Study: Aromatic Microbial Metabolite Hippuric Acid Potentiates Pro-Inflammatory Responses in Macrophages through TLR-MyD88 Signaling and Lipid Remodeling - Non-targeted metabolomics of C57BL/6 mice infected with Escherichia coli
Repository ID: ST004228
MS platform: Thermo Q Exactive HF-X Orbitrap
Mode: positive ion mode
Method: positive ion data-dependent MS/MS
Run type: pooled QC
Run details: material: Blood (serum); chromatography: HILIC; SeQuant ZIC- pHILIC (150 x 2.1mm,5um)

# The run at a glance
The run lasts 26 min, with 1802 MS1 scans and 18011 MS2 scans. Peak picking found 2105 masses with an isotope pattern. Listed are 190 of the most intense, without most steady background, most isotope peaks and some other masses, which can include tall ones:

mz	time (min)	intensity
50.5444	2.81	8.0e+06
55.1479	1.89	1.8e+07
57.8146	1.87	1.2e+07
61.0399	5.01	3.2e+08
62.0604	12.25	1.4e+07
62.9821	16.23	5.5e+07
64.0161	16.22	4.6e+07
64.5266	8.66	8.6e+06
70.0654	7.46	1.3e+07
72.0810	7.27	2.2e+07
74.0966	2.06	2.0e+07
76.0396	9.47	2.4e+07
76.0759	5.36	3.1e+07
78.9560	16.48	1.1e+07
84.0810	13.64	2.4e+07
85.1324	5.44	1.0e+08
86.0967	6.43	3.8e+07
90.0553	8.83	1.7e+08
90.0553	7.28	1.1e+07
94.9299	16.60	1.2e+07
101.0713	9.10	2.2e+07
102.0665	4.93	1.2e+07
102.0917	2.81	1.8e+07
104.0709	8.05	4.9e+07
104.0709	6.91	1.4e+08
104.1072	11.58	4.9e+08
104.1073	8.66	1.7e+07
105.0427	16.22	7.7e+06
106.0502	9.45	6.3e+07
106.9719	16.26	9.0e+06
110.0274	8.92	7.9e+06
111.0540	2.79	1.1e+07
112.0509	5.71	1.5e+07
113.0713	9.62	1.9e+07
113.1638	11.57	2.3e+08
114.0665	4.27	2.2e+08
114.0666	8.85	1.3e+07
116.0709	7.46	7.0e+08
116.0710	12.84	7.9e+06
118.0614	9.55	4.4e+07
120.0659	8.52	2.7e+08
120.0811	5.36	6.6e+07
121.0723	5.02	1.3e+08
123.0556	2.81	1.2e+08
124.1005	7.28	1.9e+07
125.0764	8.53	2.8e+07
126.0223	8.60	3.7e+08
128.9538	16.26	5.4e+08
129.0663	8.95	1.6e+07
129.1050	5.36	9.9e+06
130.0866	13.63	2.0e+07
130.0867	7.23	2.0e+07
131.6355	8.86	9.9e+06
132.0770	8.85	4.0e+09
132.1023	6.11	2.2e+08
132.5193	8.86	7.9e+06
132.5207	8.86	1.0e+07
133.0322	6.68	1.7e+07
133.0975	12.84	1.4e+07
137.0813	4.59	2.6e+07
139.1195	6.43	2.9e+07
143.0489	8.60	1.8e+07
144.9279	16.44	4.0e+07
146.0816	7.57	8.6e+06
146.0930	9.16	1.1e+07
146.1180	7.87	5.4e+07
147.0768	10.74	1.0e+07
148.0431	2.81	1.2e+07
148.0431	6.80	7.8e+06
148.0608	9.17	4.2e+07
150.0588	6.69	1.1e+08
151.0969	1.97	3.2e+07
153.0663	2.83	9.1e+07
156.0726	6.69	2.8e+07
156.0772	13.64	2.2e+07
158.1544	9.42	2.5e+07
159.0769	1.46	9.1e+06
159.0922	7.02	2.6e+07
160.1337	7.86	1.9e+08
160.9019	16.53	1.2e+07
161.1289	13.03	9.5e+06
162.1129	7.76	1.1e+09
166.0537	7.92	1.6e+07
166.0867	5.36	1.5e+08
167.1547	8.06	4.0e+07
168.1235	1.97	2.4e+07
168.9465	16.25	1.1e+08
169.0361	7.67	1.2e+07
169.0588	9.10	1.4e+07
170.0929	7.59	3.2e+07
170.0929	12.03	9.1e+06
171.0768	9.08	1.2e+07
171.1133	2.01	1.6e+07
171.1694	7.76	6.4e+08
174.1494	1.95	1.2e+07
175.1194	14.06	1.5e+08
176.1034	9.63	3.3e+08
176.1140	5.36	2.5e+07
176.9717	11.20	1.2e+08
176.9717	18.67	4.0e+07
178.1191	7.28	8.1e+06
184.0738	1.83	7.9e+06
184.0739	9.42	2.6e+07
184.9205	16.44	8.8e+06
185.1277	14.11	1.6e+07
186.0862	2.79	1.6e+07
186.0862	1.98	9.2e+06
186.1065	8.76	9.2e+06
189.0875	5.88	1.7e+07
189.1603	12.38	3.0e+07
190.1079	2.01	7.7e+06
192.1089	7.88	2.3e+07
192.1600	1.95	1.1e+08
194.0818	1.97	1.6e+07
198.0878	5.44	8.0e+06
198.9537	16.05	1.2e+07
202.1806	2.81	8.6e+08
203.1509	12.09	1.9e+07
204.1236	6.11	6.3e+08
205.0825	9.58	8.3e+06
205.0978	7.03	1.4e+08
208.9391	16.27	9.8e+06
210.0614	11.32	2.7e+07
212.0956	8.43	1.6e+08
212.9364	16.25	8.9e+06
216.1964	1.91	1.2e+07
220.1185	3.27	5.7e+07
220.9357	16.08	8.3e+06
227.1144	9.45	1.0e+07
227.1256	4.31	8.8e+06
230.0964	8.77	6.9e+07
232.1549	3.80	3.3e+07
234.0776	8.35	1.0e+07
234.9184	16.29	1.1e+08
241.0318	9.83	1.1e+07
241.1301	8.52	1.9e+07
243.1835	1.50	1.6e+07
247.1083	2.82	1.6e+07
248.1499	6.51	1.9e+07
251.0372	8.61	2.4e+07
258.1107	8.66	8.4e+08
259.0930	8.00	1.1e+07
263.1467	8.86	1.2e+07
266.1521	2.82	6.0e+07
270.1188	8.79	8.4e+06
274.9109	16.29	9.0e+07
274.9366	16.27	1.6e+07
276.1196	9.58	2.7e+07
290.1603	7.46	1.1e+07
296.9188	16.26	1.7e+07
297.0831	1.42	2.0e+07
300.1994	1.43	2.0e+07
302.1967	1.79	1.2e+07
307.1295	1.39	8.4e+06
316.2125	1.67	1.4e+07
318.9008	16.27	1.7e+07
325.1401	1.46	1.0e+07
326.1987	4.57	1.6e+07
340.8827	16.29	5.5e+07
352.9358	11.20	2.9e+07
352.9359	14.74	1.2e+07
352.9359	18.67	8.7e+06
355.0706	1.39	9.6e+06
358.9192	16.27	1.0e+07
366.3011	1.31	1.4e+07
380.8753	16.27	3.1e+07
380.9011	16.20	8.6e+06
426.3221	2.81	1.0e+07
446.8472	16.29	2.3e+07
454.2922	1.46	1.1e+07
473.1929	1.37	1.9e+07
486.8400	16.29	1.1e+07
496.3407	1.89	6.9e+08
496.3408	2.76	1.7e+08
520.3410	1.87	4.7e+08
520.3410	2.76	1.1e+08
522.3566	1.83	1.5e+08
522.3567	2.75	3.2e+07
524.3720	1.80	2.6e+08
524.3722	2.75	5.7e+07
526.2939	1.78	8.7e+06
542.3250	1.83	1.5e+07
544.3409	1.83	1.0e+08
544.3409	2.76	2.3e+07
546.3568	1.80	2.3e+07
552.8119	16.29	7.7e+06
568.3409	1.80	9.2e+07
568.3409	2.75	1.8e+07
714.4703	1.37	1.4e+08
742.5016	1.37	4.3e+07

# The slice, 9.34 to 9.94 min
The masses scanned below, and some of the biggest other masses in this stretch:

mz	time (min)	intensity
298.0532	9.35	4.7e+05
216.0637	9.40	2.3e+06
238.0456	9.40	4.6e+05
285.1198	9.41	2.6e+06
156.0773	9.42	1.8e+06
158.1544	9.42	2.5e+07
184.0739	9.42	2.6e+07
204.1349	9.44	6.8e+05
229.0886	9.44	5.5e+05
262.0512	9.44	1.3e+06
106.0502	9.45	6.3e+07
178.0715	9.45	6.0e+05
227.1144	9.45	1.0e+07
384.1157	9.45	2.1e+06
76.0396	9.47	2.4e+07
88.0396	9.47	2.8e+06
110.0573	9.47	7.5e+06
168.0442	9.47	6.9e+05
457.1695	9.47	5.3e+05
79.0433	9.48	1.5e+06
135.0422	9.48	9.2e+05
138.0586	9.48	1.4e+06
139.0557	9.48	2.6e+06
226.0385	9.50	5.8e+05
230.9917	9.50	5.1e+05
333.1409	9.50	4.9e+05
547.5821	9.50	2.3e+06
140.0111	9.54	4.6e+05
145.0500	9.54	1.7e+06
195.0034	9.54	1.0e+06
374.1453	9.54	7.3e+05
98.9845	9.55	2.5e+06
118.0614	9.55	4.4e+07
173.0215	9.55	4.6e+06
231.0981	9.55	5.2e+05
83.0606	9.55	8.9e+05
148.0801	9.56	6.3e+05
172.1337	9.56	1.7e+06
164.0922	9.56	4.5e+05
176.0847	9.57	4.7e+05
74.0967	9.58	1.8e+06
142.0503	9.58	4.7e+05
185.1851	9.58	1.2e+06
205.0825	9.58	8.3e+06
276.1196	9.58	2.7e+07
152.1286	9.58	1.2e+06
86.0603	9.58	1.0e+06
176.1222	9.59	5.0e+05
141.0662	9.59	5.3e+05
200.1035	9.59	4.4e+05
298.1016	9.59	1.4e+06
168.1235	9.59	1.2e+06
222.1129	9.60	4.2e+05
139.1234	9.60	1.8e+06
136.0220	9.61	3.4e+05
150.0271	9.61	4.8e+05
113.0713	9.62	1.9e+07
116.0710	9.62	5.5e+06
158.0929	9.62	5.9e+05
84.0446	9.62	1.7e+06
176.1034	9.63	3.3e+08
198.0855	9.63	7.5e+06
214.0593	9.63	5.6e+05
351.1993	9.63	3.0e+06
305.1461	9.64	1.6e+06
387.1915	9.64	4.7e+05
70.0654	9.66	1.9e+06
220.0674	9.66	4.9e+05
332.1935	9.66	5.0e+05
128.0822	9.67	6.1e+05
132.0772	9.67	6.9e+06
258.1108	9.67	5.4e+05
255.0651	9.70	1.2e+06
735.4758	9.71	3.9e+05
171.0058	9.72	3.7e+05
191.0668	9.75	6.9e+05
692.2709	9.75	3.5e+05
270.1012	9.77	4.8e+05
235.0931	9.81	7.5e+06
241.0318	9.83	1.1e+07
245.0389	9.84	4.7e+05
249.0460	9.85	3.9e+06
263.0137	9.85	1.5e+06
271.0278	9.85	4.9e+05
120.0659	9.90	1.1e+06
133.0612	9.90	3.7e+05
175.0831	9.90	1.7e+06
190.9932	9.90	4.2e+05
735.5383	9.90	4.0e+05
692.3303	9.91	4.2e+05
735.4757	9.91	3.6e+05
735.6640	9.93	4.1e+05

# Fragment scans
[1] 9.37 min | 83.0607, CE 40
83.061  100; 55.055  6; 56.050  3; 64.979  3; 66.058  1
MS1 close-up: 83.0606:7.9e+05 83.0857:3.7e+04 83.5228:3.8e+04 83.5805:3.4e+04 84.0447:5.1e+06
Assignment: Likely formula C4H6N2 ([M+H]+, ion C4H7N2+).

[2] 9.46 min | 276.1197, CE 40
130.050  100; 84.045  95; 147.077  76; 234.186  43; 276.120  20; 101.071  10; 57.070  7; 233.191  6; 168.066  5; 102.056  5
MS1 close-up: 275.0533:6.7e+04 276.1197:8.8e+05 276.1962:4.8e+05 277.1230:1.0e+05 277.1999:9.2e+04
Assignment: Peaks explained: 130.050 C5H8NO3+, 84.045 C4H6NO+. The ion is C10H18N3O6+. Likely class: Carboxylic acids and derivatives.

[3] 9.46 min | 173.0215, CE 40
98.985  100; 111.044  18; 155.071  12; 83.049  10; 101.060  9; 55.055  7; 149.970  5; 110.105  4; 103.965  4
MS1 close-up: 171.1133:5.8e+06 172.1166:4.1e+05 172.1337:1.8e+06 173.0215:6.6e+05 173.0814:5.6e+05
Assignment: Likely formula C3H9O6P ([M+H]+, ion C3H10O6P+).
Structure candidates for C3H9O6P [M+H]+, most likely first: Glycerol 3-phosphate, O=P(O)(O)OCC(O)CO (17%); Glycerol 2-phosphate, O=P(O)(O)OC(CO)CO (8%); 1,1-dihydroxypropan-2-yl dihydrogen phosphate, CC(OP(=O)(O)O)C(O)O (4%); 1,2-dihydroxypropyl dihydrogen phosphate, CC(O)C(O)OP(=O)(O)O (4%); not listed (67%)

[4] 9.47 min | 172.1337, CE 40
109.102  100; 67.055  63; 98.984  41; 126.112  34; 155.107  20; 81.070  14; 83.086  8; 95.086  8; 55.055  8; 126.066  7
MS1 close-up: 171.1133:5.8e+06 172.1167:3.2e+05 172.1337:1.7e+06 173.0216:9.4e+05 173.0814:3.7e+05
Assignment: Assigned ions: 155.107 C9H15O2+, 109.102 C8H13+, 67.055 C5H7+. The ion is C9H18NO2+.

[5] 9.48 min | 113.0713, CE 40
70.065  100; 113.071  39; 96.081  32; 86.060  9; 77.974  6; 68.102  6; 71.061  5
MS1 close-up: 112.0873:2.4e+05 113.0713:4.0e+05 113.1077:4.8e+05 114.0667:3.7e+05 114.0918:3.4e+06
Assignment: Assigned ions: 86.060 C4H8NO+, 70.065 C4H8N+. Likely formula C5H8N2O ([M+H]+, ion C5H9N2O+).

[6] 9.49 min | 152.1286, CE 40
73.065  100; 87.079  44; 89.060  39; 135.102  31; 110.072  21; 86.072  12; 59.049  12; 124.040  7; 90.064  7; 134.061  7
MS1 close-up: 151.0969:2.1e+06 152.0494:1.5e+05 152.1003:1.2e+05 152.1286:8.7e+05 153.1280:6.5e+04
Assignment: Fragments: 135.102 C6H15O3+, 89.060 C4H9O2+, 73.065 C4H9O+. [M+NH4]+ of C6H14O3; a weak lead is 2-(2-Ethoxyethoxy)ethanol, CCOCCOCCO or something close to it. Likely class: Organooxygen compounds.
Structure candidates for C6H14O3 [M+NH4]+, most likely first: 2-(2-Ethoxyethoxy)ethanol, CCOCCOCCO (46%); not listed (54%)

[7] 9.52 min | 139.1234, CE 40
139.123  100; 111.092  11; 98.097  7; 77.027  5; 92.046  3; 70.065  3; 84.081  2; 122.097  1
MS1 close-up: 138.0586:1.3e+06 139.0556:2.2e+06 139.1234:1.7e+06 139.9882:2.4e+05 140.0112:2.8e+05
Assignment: Fragment formulas: 111.092 C6H11N2+, 98.097 C6H12N+. The ion is C8H15N2+.

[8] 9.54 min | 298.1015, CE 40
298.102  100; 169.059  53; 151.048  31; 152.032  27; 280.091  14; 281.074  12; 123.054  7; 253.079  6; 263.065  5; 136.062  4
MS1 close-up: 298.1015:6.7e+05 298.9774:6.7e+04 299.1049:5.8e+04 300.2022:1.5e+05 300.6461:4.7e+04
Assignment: [M+Na]+ of C10H17N3O6, probably gamma-Glutamylglutamine, NC(=O)CCC(NC(=O)CCC(N)C(=O)O)C(=O)O. Likely class: Carboxylic acids and derivatives.
Structure candidates for C10H17N3O6 [M+Na]+, most likely first: gamma-Glutamylglutamine, NC(=O)CCC(NC(=O)CCC(N)C(=O)O)C(=O)O (85%); not listed (15%)

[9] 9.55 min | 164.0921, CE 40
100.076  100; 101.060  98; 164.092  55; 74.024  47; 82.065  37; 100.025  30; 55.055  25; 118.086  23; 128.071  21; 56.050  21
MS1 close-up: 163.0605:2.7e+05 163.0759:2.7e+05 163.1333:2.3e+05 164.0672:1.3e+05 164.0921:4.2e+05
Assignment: Likely formula C6H13NO4 ([M+H]+, ion C6H14NO4+). Likely class: Carboxylic acids and derivatives.
Structure candidates for C6H13NO4 [M+H]+, most likely first: 2-amino-5,6-dihydroxyhexanoic acid, NC(CCC(O)CO)C(=O)O (15%); 2-amino-6,6-dihydroxyhexanoic acid, NC(CCCC(O)O)C(=O)O (6%); not listed (79%)

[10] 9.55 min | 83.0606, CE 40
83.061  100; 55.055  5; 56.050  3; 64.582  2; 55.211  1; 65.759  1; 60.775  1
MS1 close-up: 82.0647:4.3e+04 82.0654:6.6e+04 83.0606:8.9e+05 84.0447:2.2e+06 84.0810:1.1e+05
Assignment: Likely formula C4H6N2 ([M+H]+, ion C4H7N2+).

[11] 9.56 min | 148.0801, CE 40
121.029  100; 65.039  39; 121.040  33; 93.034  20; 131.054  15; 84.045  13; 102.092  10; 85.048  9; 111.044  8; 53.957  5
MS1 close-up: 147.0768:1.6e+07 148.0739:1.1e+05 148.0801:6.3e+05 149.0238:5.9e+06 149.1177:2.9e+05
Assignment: The ion is C5H11N2O3+. The selected precursor is its M+1 isotope peak.

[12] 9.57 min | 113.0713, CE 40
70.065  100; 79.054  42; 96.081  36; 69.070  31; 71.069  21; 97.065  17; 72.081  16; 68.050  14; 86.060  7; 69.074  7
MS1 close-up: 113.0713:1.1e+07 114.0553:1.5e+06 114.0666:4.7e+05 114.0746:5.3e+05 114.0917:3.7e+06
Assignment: Fragment formulas: 70.065 C4H8N+, 68.050 C4H6N+. The ion is C5H9N2O+.

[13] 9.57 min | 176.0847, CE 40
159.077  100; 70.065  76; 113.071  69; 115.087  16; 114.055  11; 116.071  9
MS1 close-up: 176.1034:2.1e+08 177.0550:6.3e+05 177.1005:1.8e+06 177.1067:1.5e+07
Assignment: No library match. No confident formula. Fragments with one fitting formula: 115.087 C5H11N2O+, 113.071 C5H9N2O+, 70.065 C4H8N+. The spectrum may be mixed.

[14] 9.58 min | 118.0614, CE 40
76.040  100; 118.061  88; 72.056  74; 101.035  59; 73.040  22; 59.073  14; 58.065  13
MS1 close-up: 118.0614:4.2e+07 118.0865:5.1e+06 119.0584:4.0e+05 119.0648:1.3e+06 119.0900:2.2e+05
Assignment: Likely formula C3H7N3O2 ([M+H]+, ion C3H8N3O2+). Likely class: Carboxylic acids and derivatives.

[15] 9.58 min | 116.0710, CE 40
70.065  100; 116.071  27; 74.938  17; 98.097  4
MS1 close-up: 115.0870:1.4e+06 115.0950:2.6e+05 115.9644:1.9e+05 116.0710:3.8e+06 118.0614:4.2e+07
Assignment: The ion is C5H10NO2+. Likely class: Carboxylic acids and derivatives. May be an in-source fragment.

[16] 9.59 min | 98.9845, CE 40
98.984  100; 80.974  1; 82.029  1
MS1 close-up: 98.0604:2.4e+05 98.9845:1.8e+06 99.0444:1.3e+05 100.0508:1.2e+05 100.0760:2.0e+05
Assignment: The ion is H4O4P+. May be an in-source fragment.

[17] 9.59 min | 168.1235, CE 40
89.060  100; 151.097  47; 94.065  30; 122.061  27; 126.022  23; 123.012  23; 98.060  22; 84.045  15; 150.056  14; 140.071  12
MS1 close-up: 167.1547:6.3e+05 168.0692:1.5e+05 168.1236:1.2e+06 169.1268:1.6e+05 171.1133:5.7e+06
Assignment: Fragments: 151.097 C6H15O4+, 89.060 C4H9O2+. The ion is C6H18NO4+. Likely class: Organooxygen compounds.

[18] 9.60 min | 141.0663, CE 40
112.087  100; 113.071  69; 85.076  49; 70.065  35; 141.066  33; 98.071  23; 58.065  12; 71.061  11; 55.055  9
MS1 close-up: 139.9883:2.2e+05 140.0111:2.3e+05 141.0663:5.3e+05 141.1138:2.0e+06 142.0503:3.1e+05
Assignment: Fragments: 113.071 C5H9N2O+, 85.076 C4H9N2+, 70.065 C4H8N+, 58.065 C3H8N+. Ion formula probably C6H9N2O2+. The spectrum may be mixed.

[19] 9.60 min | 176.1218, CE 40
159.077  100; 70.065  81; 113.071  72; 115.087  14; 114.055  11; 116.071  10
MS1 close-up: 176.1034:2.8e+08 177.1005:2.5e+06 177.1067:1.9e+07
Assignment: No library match. No confident formula. Fragments with one fitting formula: 70.065 C4H8N+. The spectrum may be mixed.

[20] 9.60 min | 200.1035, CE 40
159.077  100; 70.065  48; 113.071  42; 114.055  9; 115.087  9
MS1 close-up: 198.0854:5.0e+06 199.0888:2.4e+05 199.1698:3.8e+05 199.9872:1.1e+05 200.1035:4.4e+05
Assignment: The ion is C8H14N3O3+. Likely class: Carboxylic acids and derivatives.

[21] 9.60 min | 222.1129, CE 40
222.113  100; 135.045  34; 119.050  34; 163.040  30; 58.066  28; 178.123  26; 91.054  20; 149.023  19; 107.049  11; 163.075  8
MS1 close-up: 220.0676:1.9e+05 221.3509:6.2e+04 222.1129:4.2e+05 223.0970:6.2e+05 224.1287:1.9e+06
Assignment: Fragment formulas: 178.123 C11H16NO+, 163.040 C9H7O3+, 135.045 C8H7O2+, 119.050 C8H7O+, 91.054 C7H7+, 58.066 C3H8N+. Likely formula C12H16NO3 ([M]+, ion C12H16NO3+).
Structure candidates for C12H16NO3 [M]+, most likely first: C[N+](C)(C)CC(=O)c1ccc(C(=O)O)cc1 (in silico) (20%); not listed (80%)

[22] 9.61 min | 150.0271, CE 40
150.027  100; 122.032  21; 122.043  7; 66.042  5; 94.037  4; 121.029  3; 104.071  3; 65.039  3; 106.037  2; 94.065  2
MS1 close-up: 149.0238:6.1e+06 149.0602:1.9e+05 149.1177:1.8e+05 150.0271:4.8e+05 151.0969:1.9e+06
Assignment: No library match. No confident formula. Mass differences fit CO to 122.032.

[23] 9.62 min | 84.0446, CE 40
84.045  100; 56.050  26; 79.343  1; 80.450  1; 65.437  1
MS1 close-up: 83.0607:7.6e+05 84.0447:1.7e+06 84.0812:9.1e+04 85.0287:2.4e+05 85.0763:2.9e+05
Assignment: Likely formula C4H5NO ([M+H]+, ion C4H6NO+). This scan alone may not settle the call.

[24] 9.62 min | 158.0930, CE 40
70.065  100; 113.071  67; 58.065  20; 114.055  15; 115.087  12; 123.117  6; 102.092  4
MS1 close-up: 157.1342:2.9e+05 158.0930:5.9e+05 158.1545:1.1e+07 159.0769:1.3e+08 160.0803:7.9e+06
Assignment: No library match. No confident formula. Mass differences fit CH3NO to 113.071. Fragments with one fitting formula: 115.087 C5H11N2O+, 114.055 C5H8NO2+, 113.071 C5H9N2O+, 70.065 C4H8N+, 58.065 C3H8N+. The spectrum may be mixed.

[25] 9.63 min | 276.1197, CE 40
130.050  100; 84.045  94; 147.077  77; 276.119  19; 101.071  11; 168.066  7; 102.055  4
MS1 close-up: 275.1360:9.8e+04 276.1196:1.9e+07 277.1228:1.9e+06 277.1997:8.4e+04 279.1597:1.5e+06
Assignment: Elutes with scan 8, and the two masses fit one molecule, C10H17N3O6, as [M+Na]+ there and [M+H]+ here. Neutral losses: C5H7NO3 (pyroglutamic acid) to 147.077. [M+H]+, C10H17N3O6, NC(=O)CCC(NC(=O)CCC(N)C(=O)O)C(=O)O, gamma-Glutamylglutamine [level 2] The spectrum does not separate it from Glu-Gln (NC(=O)CCC(NC(=O)C(N)CCC(=O)O)C(=O)O). Compound class: Organic acids and derivatives / Carboxylic acids and derivatives.

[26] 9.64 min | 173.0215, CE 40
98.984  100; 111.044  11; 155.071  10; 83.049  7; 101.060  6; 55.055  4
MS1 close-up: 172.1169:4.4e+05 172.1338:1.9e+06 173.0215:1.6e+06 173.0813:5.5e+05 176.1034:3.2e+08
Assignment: Likely formula C3H9O6P ([M+H]+, ion C3H10O6P+).
Structure candidates for C3H9O6P [M+H]+, most likely first: Glycerol 3-phosphate, O=P(O)(O)OCC(O)CO (17%); Glycerol 2-phosphate, O=P(O)(O)OC(CO)CO (8%); 1,1-dihydroxypropan-2-yl dihydrogen phosphate, CC(OP(=O)(O)O)C(O)O (4%); 1,2-dihydroxypropyl dihydrogen phosphate, CC(O)C(O)OP(=O)(O)O (4%); not listed (67%)

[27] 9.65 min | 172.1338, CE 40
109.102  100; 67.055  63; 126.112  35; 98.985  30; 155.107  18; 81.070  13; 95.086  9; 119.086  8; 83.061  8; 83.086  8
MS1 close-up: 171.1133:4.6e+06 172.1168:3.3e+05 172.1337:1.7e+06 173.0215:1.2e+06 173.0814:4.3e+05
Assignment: Peaks explained: 155.107 C9H15O2+, 109.102 C8H13+, 81.070 C6H9+, 67.055 C5H7+. The ion is C9H18NO2+.

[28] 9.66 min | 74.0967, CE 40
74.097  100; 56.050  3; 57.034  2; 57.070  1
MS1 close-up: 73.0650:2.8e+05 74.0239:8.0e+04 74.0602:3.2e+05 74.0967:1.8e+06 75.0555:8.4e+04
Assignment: Ion formula probably C4H12N+.

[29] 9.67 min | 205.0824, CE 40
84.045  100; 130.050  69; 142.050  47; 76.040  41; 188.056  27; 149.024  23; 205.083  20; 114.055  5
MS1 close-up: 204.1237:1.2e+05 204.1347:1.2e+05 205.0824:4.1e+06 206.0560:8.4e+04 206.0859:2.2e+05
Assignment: Assigned ions: 142.050 C6H8NO3+, 130.050 C5H8NO3+, 84.045 C4H6NO+. Putatively Glutamylglycine (C7H12N2O5, [M+H]+): NC(CCC(=O)NCC(=O)O)C(=O)O. Class: Carboxylic acids and derivatives.

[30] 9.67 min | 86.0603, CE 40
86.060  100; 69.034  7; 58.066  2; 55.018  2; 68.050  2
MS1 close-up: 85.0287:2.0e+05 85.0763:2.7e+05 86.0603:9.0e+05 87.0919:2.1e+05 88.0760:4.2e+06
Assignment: Assigned ions: 69.034 C4H5O+, 68.050 C4H6N+, 58.066 C3H8N+, 55.018 C3H3O+. Likely formula C4H7NO ([M+H]+, ion C4H8NO+).
Structure candidates for C4H7NO [M+H]+, most likely first: 2-Pyrrolidinone, OC1=NCCC1 (15%); not listed (85%)

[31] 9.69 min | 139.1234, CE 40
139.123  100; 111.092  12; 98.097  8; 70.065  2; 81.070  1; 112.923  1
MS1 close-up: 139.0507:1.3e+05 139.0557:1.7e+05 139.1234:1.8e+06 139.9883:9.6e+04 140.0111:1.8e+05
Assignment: Assigned ions: 111.092 C6H11N2+, 98.097 C6H12N+, 81.070 C6H9+, 70.065 C4H8N+. The ion is C8H15N2+.

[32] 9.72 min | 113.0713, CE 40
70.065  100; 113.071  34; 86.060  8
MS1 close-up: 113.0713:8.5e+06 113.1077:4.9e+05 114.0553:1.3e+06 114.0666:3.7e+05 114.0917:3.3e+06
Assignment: Assigned ions: 86.060 C4H8NO+, 70.065 C4H8N+. Ion formula probably C5H9N2O+.

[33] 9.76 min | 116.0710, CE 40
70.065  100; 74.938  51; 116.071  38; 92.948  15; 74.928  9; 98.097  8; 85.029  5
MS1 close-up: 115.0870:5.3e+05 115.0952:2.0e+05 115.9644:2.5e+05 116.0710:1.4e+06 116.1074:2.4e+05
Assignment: Likely Proline, O=C(O)C1CCCN1 or a close isomer (C5H9NO2, [M+H]+). Likely class: Carboxylic acids and derivatives.
Structure candidates for C5H9NO2 [M+H]+, most likely first: Proline, O=C(O)C1CCCN1 (47%); not listed (53%)

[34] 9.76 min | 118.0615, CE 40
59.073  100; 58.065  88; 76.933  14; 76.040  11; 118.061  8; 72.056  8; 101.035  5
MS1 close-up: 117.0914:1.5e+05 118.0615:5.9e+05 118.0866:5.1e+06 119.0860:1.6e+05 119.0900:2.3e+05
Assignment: Fragment formulas: 101.035 C3H5N2O2+, 76.040 C2H6NO2+. Likely formula C3H7N3O2 ([M+H]+, ion C3H8N3O2+). The spectrum may be mixed.

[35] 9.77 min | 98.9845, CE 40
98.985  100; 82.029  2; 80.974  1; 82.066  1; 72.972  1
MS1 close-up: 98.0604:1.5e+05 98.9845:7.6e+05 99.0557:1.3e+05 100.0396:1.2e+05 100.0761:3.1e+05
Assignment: The ion is H4O4P+. May be an in-source fragment.

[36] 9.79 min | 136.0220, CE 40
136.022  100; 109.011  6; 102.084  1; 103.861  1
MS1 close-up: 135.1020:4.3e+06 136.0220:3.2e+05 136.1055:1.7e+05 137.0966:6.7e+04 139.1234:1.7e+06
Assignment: The ion is C7H6NS+.

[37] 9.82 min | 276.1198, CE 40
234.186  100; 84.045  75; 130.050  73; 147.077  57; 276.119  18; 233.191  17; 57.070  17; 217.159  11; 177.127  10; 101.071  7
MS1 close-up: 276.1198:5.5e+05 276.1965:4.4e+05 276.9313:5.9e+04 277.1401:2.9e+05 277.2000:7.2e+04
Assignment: This mass peaks at the same time as that of scan 8, and together they fit one molecule, C10H17N3O6, as [M+Na]+ there and [M+H]+ here. The ion is then C10H18N3O6+.

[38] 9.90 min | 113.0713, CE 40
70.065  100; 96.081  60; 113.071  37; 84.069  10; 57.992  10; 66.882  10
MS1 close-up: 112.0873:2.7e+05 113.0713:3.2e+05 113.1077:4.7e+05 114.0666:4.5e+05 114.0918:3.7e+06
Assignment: The ion is C5H9N2O+. May be an in-source fragment.

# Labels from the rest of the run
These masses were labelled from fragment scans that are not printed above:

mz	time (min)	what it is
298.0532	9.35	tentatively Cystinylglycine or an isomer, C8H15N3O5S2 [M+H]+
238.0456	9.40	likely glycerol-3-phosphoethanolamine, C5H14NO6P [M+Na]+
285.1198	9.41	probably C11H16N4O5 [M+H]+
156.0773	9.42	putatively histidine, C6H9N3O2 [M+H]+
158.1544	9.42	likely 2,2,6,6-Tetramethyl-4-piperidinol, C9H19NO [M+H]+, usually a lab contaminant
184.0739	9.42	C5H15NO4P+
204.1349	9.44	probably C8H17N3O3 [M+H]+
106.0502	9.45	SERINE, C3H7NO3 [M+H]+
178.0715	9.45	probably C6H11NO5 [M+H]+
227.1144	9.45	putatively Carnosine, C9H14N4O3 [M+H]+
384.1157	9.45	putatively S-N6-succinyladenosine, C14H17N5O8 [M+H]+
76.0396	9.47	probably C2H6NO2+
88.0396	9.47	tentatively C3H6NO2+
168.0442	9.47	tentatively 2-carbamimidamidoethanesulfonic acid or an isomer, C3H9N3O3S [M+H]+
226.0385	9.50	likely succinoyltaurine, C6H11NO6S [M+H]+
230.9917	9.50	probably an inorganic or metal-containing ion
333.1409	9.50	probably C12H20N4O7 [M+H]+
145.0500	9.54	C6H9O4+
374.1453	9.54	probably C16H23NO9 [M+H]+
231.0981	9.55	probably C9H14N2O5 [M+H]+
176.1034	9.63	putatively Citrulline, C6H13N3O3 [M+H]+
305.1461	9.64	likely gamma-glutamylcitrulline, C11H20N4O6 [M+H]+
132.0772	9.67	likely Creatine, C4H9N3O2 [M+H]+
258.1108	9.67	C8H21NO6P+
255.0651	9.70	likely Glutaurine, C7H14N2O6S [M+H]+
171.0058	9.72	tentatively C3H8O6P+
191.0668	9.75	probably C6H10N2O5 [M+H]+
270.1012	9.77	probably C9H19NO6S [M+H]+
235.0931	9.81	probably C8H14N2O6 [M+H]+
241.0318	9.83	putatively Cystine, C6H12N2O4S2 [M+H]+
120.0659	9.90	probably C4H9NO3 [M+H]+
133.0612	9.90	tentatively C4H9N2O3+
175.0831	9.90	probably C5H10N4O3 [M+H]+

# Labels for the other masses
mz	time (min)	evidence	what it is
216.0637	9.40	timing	probably [M+H]+ of the molecule that gives 238.0456 (likely glycerol-3-phosphoethanolamine)
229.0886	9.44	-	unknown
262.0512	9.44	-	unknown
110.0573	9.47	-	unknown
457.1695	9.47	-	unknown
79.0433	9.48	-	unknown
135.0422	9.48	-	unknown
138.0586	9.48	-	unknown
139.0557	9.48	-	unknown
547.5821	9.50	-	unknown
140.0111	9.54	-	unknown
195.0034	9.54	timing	probably [M+Na]+ of the molecule that gives 173.0215 (C3H9O6P)
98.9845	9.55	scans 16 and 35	probably H4O4P+
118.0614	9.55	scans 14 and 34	probably C3H7N3O2 [M+H]+
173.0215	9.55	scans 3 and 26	probably C3H9O6P [M+H]+
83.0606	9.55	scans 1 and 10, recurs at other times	probably C4H6N2 [M+H]+ (perhaps background, or a peak's tail)
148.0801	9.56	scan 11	perhaps an isotope peak of C5H11N2O3+
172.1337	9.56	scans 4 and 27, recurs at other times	C9H18NO2+ (perhaps background, or a peak's tail)
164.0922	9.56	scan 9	probably C6H13NO4 [M+H]+
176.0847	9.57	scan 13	unknown
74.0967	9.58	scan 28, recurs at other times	tentatively C4H12N+ (perhaps background, or a peak's tail)
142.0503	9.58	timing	probably an in-source fragment of the molecule that gives 205.0825 (putatively Glutamylglycine)
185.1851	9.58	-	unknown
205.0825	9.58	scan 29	putatively Glutamylglycine, C7H12N2O5 [M+H]+
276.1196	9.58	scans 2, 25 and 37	putatively gamma-Glutamylglutamine or an isomer, C10H17N3O6 [M+H]+
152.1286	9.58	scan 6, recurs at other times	tentatively 2-(2-Ethoxyethoxy)ethanol or an isomer, C6H14O3 [M+NH4]+, usually a lab contaminant (perhaps background, or a peak's tail)
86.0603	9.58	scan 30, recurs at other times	probably C4H7NO [M+H]+ (perhaps background, or a peak's tail)
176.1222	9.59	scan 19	unknown
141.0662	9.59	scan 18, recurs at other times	tentatively C6H9N2O2+ (the spectrum may be mixed) (perhaps background, or a peak's tail)
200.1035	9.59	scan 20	C8H14N3O3+
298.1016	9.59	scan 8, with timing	probably [M+Na]+ of the molecule that gives 276.1196 (putatively gamma-Glutamylglutamine or an isomer)
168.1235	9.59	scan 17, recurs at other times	C6H18NO4+ (perhaps background, or a peak's tail)
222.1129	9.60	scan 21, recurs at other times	probably C12H16NO3 [M]+ (perhaps background, or a peak's tail)
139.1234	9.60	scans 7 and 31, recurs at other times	C8H15N2+ (perhaps background, or a peak's tail)
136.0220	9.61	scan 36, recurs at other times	C7H6NS+ (perhaps background, or a peak's tail)
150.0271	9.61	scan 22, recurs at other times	unknown (perhaps background, or a peak's tail)
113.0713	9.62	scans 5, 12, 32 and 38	probably C5H8N2O [M+H]+
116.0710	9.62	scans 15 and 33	likely Proline or an isomer, C5H9NO2 [M+H]+
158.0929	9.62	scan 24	unknown
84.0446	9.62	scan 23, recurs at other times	probably C4H5NO [M+H]+ (perhaps background, or a peak's tail)
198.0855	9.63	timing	probably [M+Na]+ of the molecule that gives 176.1034 (putatively Citrulline)
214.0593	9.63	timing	probably [M+K]+ of the molecule that gives 176.1034 (putatively Citrulline)
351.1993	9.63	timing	probably [2M+H]+ of the molecule that gives 176.1034 (putatively Citrulline)
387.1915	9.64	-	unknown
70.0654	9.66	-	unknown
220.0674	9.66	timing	probably [M+2Na-H]+ of the molecule that gives 176.1034 (putatively Citrulline)
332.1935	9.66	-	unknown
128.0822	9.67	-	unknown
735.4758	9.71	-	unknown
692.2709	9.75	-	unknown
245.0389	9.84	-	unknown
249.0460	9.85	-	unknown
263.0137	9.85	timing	probably [M+Na]+ of the molecule that gives 241.0318 (putatively Cystine)
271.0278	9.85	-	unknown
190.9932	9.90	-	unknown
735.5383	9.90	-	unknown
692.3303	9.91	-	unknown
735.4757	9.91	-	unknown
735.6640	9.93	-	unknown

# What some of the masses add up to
- At 9.40 min, 2 masses probably come from one molecule, likely glycerol-3-phosphoethanolamine (C5H14NO6P): 238.0456 [M+Na]+ and 216.0637 [M+H]+.
- At 9.55 min, 2 masses probably come from one molecule, C3H9O6P: 173.0215 [M+H]+ and 195.0034 [M+Na]+.
- At 9.58 min, 2 masses probably come from one molecule, putatively gamma-Glutamylglutamine or an isomer (C10H17N3O6): 276.1196 [M+H]+ and 298.1016 [M+Na]+.
- At 9.58 min, 2 masses probably come from one molecule, putatively Glutamylglycine (C7H12N2O5): 205.0825 [M+H]+ and 142.0503 fragment.
- At 9.63 min, 5 masses probably come from one molecule, putatively Citrulline (C6H13N3O3): 176.1034 [M+H]+, 198.0855 [M+Na]+, 214.0593 [M+K]+, 220.0674 [M+2Na-H]+ and 351.1993 [2M+H]+.
- At 9.83 min, 2 masses probably come from one molecule, putatively Cystine (C6H12N2O4S2): 241.0318 [M+H]+ and 263.0137 [M+Na]+.